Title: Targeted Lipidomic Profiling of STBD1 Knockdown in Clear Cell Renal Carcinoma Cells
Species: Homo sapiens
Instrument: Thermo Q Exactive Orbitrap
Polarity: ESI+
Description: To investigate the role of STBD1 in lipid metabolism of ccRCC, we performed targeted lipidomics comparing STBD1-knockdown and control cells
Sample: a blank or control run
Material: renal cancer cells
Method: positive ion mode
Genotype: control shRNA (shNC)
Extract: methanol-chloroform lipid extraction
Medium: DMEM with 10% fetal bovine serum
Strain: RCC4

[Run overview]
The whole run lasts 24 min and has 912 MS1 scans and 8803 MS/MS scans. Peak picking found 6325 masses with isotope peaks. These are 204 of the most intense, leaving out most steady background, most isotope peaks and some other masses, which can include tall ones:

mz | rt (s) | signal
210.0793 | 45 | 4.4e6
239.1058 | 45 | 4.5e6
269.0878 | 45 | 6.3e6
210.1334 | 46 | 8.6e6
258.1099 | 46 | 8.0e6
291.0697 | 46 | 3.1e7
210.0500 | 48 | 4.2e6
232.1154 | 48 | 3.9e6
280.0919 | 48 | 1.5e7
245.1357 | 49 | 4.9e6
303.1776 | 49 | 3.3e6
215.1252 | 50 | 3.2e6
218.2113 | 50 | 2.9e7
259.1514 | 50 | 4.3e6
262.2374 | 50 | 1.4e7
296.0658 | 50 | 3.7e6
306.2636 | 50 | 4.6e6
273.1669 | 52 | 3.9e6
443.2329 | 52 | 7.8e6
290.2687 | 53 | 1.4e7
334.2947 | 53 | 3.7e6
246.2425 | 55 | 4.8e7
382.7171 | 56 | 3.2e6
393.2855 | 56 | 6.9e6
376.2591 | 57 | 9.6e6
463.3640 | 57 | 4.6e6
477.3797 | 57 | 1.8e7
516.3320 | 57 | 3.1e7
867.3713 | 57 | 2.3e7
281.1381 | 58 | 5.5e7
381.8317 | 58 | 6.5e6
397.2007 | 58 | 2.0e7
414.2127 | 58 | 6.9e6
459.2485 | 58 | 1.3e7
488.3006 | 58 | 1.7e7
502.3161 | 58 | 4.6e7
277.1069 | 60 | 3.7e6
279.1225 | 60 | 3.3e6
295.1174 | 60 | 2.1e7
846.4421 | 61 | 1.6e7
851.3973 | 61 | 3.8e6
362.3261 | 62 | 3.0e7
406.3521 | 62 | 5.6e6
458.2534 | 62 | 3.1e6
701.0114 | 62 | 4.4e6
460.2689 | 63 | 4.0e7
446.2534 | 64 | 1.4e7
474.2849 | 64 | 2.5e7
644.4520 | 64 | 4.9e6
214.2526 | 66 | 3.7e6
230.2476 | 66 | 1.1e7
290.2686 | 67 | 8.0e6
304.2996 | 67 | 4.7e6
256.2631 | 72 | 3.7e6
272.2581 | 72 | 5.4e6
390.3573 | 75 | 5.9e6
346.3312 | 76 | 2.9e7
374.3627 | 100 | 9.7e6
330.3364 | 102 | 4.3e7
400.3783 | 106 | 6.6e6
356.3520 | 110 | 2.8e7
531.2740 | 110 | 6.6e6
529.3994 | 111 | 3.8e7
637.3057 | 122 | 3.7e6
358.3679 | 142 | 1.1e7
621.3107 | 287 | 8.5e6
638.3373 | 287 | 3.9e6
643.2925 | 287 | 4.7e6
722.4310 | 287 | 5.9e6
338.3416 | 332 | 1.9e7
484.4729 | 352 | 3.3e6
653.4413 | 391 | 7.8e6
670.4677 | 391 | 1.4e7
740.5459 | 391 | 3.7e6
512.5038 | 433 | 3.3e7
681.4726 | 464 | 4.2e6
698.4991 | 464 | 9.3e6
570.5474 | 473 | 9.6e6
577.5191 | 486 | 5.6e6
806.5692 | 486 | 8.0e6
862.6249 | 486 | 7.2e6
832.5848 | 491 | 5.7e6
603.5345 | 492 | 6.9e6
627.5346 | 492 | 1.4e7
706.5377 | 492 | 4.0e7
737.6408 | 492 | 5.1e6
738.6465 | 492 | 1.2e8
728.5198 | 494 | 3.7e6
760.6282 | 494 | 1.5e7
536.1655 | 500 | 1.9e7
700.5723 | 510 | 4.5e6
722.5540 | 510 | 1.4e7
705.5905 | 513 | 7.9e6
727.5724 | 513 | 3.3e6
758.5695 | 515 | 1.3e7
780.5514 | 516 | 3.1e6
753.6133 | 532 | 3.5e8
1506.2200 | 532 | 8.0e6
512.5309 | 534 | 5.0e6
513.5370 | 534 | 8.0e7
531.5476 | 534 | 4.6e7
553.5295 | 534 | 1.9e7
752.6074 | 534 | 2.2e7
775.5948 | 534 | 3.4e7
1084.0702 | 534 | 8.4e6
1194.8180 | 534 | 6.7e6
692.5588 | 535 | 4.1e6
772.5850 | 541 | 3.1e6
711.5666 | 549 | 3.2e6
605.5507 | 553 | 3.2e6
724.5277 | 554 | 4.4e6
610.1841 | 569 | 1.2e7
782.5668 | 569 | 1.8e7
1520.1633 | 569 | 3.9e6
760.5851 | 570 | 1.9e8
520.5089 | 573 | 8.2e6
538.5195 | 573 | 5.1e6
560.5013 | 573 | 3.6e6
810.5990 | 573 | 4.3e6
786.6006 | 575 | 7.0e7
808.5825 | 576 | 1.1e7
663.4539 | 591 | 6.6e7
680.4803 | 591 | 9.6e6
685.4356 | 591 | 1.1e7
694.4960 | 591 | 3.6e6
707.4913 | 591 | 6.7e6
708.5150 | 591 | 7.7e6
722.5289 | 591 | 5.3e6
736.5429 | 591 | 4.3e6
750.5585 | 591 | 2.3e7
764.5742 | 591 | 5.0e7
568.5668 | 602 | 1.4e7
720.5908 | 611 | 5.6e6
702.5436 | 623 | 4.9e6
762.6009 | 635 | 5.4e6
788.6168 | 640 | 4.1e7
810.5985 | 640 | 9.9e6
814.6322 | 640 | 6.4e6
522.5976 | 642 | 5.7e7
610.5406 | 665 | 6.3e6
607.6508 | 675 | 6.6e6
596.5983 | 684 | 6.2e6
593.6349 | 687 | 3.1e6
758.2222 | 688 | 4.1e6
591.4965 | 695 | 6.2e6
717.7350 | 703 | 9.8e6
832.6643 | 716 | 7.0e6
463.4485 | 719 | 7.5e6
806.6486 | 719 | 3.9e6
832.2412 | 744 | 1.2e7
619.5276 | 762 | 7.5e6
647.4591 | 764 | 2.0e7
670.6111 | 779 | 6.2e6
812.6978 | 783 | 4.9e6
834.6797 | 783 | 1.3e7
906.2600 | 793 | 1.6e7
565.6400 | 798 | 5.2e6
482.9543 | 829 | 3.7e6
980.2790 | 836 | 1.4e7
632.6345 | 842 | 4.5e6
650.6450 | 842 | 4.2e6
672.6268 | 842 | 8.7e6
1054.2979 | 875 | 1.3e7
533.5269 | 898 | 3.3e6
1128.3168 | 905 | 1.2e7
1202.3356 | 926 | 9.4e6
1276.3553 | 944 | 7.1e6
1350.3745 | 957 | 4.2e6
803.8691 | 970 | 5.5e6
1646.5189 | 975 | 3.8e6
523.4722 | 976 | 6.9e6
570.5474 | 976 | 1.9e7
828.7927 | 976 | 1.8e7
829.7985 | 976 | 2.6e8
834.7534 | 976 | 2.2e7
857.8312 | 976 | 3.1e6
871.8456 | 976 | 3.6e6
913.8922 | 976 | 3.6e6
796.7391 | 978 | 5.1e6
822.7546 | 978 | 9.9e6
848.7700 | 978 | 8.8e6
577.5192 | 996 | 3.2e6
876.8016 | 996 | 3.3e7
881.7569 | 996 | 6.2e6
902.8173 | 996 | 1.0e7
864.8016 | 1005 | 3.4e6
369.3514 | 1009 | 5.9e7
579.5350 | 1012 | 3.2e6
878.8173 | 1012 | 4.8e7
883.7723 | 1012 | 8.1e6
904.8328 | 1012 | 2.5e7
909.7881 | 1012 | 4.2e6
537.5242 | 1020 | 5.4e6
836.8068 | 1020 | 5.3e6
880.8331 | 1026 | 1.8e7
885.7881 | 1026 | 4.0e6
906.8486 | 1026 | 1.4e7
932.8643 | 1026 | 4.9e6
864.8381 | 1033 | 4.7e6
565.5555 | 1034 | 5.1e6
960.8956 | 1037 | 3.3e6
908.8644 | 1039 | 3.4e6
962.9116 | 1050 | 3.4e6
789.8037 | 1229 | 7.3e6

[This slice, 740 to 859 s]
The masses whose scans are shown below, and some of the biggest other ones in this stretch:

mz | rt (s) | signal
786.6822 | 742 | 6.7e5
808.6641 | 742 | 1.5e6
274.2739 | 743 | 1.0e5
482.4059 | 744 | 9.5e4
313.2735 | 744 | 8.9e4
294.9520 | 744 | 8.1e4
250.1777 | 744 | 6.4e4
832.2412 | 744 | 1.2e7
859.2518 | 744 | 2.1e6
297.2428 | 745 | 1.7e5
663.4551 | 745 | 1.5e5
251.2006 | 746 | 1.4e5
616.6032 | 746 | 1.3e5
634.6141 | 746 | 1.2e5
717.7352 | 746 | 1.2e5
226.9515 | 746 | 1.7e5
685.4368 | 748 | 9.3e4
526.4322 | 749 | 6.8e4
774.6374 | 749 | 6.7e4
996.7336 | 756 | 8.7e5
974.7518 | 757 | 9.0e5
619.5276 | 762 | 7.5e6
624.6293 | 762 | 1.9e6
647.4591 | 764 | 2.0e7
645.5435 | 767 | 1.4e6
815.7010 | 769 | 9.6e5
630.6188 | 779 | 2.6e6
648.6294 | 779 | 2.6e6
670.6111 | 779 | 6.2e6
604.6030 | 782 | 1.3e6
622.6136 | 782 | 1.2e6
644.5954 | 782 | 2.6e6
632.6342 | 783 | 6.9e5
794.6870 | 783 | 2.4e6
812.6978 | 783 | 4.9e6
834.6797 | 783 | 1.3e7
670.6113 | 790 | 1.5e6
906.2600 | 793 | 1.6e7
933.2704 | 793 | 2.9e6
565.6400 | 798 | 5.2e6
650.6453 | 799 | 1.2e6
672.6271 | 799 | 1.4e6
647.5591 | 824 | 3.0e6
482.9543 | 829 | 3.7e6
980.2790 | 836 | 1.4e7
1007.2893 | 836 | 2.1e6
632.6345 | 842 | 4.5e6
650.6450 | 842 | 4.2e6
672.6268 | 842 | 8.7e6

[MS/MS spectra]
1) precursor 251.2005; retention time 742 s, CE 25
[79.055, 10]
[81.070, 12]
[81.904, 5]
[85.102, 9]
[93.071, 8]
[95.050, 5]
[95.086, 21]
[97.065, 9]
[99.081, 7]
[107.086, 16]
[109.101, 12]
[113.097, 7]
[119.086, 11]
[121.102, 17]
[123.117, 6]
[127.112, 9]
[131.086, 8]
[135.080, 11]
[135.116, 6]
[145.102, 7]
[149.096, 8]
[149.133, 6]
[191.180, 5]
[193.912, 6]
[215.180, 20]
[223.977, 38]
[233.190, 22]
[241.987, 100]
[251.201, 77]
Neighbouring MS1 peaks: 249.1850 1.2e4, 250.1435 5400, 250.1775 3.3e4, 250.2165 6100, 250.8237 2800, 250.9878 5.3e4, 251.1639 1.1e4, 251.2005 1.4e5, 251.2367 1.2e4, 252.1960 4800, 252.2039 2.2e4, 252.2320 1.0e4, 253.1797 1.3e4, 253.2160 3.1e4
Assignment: The ion is C16H27O2+.

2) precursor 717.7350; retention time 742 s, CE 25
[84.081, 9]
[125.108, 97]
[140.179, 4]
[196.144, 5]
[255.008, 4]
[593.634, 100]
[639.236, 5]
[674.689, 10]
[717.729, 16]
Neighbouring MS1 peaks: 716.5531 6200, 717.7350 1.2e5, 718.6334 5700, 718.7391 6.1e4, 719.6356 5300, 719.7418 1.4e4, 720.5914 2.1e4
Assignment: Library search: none. No confident formula. Small ions: 125.108 C7H13N2+, 84.081 C5H10N+.

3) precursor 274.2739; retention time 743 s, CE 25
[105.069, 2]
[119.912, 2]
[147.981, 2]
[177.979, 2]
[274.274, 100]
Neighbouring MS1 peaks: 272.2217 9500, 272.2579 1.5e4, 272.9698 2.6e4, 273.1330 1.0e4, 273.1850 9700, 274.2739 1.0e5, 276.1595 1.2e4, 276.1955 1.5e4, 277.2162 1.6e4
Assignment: Best ion formula, uncertain: C16H36NO2+.

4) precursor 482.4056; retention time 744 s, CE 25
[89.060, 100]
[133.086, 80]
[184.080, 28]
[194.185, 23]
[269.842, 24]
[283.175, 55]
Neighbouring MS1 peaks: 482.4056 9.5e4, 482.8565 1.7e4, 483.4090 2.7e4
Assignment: Ion C25H56NO7+, likely [M+NH4]+ of C25H52O7; structure open. Confidence 0.87. Likely class: Organooxygen compounds. A better scan would help confirm this.
Candidates for C25H52O7 [M+NH4]+, with the chance of each: CCCCCCCCCCCCCOCCOCCOCCOCCOCCOCCO, p=25%; CCCCCCCCCCCC(C)OCCOCCOCCOCCOCCOCCO (in silico), p=5%; not listed, p=70%

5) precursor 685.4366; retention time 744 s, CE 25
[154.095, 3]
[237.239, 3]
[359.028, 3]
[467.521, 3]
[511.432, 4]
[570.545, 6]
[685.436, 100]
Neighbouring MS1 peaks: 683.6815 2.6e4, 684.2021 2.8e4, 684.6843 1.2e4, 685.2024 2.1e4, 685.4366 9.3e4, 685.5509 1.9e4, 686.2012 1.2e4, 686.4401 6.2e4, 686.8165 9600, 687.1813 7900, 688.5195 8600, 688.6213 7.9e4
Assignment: The ion is C42H63NaO4P+. Another ion of the same compound would help confirm this.

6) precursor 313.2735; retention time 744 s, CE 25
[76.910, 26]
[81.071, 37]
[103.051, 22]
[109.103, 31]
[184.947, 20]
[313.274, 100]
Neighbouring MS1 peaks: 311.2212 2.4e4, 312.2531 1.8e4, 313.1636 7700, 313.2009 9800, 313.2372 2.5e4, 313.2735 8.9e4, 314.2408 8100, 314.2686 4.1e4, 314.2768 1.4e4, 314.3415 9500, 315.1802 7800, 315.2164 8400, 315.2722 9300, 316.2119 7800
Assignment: Best ion formula, uncertain: C19H37O3+.

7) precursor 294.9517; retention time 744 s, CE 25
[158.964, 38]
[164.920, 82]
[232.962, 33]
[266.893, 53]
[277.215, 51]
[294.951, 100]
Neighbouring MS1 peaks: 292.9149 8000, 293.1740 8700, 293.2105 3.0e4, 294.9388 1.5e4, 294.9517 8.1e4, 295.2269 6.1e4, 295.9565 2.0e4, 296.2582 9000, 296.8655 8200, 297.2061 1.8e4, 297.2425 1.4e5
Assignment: Likely inorganic or metal-containing ion. Confidence 0.80.

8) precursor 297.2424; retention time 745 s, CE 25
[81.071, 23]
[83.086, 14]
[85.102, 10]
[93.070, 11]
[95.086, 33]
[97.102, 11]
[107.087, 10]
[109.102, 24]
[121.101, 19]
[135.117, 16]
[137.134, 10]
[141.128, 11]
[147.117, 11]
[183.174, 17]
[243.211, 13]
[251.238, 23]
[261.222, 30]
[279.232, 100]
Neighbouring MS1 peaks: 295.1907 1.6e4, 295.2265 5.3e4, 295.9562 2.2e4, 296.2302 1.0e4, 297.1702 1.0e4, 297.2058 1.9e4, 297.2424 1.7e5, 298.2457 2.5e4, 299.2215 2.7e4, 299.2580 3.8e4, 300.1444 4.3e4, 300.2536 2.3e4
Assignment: The ion is C18H33O3+. Confidence 1.00.
Fragment ions: 81.071 C6H9+; 83.086 C6H11+; 85.102 C6H13+; 93.070 C7H9+; 95.086 C7H11+; 97.102 C7H13+; 107.087 C8H11+; 109.102 C8H13+; 121.101 C9H13+; 135.117 C10H15+; 137.134 C10H17+; 141.128 C9H17O+; 147.117 C11H15+; 243.211 C18H27+; 251.238 C17H31O+; 261.222 C18H29O+; 279.232 C18H31O2+

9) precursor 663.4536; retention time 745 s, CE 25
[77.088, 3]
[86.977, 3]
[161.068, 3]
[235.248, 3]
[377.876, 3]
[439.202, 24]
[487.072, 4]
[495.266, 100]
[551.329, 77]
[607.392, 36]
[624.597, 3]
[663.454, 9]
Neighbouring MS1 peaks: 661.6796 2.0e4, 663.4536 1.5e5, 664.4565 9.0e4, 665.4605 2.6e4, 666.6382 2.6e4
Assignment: Likely Tris(2,4-di-tert-butylphenyl)phosphate, CC(C)(C)c1ccc(OP(=O)(Oc2ccc(C(C)(C)C)cc2C(C)(C)C)Oc2ccc(C(C)(C)C)cc2C(C)(C)C)c(C(C)(C)C)c1 (C42H63O4P, [M+H]+).

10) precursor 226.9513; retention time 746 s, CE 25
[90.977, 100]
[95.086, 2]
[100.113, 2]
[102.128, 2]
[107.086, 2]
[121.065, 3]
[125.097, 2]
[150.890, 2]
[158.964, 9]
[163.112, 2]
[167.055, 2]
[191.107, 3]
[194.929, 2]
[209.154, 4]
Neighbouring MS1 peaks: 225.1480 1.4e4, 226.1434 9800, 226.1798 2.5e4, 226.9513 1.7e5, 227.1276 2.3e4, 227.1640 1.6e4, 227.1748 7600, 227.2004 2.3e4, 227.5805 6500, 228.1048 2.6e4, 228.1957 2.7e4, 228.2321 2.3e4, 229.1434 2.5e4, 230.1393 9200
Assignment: Likely salt cluster ion. Confidence 0.97.

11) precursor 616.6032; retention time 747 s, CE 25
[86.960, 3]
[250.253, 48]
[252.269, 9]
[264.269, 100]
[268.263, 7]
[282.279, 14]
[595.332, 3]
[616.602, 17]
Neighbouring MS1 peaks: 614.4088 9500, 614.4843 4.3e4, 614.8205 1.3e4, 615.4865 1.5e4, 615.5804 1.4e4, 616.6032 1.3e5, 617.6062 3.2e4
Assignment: The ion is C41H78NO2+.

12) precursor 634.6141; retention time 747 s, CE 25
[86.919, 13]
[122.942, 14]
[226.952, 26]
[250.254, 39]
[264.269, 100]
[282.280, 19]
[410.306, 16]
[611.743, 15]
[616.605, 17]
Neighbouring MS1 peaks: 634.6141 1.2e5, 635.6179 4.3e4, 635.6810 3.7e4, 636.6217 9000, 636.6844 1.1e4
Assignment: [M+H]+ of Cer 41:2;O2, C41H79NO3 (rule-based lipid annotation). Only the total of carbons and double bonds is known.
Fragment ions: 250.254 C17H32N+; 282.280 C18H36NO+; 616.605 C41H78NO2+

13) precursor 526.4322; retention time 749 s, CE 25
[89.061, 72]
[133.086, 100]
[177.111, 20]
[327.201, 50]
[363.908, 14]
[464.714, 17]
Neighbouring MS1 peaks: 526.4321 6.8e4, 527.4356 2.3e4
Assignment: Best ion formula, uncertain: C27H60NO8+. This spectrum alone may not be enough to confirm it. Confidence 0.72.
Candidates for C27H56O8 [M+NH4]+, with the chance of each: CCCCCCCCCCCCCOCCOCCOCCOCCOCCOCCOCCO, p=11%; CC(C)CCCCCCCCCCOCCOCCOCCOCCOCCOCCOCCO, p=9%; not listed, p=80%

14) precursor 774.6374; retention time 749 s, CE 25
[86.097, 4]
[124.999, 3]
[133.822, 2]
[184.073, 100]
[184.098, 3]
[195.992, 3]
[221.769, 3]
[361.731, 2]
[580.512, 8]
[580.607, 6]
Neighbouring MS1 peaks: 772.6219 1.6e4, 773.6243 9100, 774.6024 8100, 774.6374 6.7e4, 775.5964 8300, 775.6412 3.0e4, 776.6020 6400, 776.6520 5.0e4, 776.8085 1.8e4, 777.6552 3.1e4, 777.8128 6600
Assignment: ether phosphatidylcholine; PC O-36:1; C44H88NO7P; [M+H]+.
Fragment ions: 86.097 C5H12N+; 184.073 C5H15NO4P+; 580.607 C38H78NO2+

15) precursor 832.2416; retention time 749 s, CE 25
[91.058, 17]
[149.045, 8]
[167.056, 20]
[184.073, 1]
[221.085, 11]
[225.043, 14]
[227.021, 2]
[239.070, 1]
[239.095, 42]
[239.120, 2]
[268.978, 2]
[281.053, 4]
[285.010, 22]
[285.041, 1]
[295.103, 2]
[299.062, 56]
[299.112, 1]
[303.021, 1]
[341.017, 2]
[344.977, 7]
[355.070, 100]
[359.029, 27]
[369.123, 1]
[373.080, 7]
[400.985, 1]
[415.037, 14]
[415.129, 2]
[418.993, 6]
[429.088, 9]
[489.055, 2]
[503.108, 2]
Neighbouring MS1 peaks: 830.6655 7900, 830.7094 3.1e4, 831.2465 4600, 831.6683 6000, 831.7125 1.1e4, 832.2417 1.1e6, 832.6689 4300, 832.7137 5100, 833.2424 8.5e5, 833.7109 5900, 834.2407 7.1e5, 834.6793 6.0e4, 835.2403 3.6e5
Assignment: Likely siloxane background ion. Confidence 0.95.

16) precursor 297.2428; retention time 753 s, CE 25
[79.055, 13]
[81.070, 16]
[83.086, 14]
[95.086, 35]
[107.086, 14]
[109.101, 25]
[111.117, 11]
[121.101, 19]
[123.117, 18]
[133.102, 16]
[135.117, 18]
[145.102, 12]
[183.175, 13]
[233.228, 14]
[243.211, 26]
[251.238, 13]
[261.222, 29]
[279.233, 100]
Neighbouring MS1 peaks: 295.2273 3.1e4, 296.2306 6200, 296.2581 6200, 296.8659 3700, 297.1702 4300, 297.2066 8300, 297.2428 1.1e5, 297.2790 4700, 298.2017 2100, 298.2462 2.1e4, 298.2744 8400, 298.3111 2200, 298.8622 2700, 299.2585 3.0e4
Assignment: The ion is C18H33O3+. Confidence 1.00.
Fragment ions: 79.055 C6H7+; 81.070 C6H9+; 83.086 C6H11+; 95.086 C7H11+; 107.086 C8H11+; 109.101 C8H13+; 111.117 C8H15+; 121.101 C9H13+; 123.117 C9H15+; 133.102 C10H13+; 135.117 C10H15+; 145.102 C11H13+; 183.175 C12H23O+; 233.228 C17H29+; 243.211 C18H27+; 251.238 C17H31O+; 261.222 C18H29O+; 279.233 C18H31O2+

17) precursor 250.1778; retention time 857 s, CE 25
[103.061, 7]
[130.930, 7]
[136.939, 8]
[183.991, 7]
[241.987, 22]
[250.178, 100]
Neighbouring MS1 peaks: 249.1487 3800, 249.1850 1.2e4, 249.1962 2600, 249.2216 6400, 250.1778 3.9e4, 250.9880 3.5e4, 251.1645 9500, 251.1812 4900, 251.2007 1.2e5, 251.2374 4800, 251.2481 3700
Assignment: Likely inorganic or metal-containing ion. A better scan would help confirm this. Confidence 0.78.

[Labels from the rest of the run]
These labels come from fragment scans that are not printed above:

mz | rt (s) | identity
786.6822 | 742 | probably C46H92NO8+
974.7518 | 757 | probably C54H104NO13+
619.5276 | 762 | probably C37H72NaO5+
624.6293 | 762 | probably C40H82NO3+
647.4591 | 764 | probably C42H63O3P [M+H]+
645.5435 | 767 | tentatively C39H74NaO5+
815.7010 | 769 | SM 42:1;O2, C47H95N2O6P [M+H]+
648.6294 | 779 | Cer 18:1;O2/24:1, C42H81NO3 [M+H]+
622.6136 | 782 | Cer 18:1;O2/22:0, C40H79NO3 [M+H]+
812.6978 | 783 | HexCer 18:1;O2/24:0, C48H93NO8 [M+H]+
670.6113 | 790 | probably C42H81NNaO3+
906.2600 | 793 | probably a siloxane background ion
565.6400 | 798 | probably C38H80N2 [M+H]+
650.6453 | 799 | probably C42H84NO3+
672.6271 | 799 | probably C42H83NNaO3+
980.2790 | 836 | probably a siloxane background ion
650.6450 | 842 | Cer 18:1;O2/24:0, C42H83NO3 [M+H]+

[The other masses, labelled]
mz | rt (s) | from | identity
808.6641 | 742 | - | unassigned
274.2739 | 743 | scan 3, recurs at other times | tentatively C16H36NO2+ (perhaps background, or a peak's tail)
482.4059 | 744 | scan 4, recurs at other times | probably C25H52O7 [M+NH4]+ (perhaps background, or a peak's tail)
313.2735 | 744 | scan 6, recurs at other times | tentatively C19H37O3+ (perhaps background, or a peak's tail)
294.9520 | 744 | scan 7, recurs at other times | probably an inorganic or metal-containing ion (perhaps background, or a peak's tail)
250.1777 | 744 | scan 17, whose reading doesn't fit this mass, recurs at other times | unassigned (perhaps background, or a peak's tail)
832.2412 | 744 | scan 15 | probably a siloxane background ion
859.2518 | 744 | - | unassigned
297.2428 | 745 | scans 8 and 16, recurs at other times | C18H33O3+ (perhaps background, or a peak's tail)
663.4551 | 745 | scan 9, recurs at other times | likely Tris(2,4-di-tert-butylphenyl)phosphate, C42H63O4P [M+H]+, usually a lab contaminant (perhaps background, or a peak's tail)
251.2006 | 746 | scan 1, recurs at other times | probably C16H27O2+ (perhaps background, or a peak's tail)
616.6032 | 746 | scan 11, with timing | probably [M+H-H2O]+ of the molecule that gives 634.6141 (Cer 41:2;O2)
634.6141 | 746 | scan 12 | Cer 41:2;O2, C41H79NO3 [M+H]+
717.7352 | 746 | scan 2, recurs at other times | unassigned (perhaps background, or a peak's tail)
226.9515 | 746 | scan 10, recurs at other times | probably a salt cluster ion (perhaps background, or a peak's tail)
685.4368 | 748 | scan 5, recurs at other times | probably C42H63NaO4P+ (perhaps background, or a peak's tail)
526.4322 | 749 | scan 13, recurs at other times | tentatively C27H60NO8+ (perhaps background, or a peak's tail)
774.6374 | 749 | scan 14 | PC O-36:1, C44H88NO7P [M+H]+
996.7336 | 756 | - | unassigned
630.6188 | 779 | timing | probably [M+H-H2O]+ of the molecule that gives 648.6294 (Cer 18:1;O2/24:1)
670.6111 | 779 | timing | probably [M+Na]+ of the molecule that gives 648.6294 (Cer 18:1;O2/24:1)
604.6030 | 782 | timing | probably [M+H-H2O]+ of the molecule that gives 622.6136 (Cer 18:1;O2/22:0)
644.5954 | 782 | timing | probably [M+Na]+ of the molecule that gives 622.6136 (Cer 18:1;O2/22:0)
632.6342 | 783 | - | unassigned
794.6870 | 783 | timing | probably [M+H-H2O]+ of the molecule that gives 812.6978 (HexCer 18:1;O2/24:0)
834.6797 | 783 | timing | probably [M+Na]+ of the molecule that gives 812.6978 (HexCer 18:1;O2/24:0)
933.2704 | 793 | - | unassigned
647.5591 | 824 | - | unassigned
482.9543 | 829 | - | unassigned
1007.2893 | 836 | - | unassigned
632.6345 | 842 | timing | probably [M+H-H2O]+ of the molecule that gives 650.6450 (Cer 18:1;O2/24:0)
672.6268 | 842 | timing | probably [M+Na]+ of the molecule that gives 650.6450 (Cer 18:1;O2/24:0)

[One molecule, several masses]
- At 746 s, 2 masses probably come from one molecule, Cer 41:2;O2 (C41H79NO3): 634.6141 [M+H]+ and 616.6032 [M+H-H2O]+.
- At 779 s, 3 masses probably come from one molecule, Cer 18:1;O2/24:1 (C42H81NO3): 648.6294 [M+H]+, 670.6111 [M+Na]+ and 630.6188 [M+H-H2O]+.
- At 782 s, 3 masses probably come from one molecule, Cer 18:1;O2/22:0 (C40H79NO3): 622.6136 [M+H]+, 644.5954 [M+Na]+ and 604.6030 [M+H-H2O]+.
- At 783 s, 3 masses probably come from one molecule, HexCer 18:1;O2/24:0 (C48H93NO8): 812.6978 [M+H]+, 834.6797 [M+Na]+ and 794.6870 [M+H-H2O]+.
- At 842 s, 3 masses probably come from one molecule, Cer 18:1;O2/24:0 (C42H83NO3): 650.6450 [M+H]+, 672.6268 [M+Na]+ and 632.6345 [M+H-H2O]+.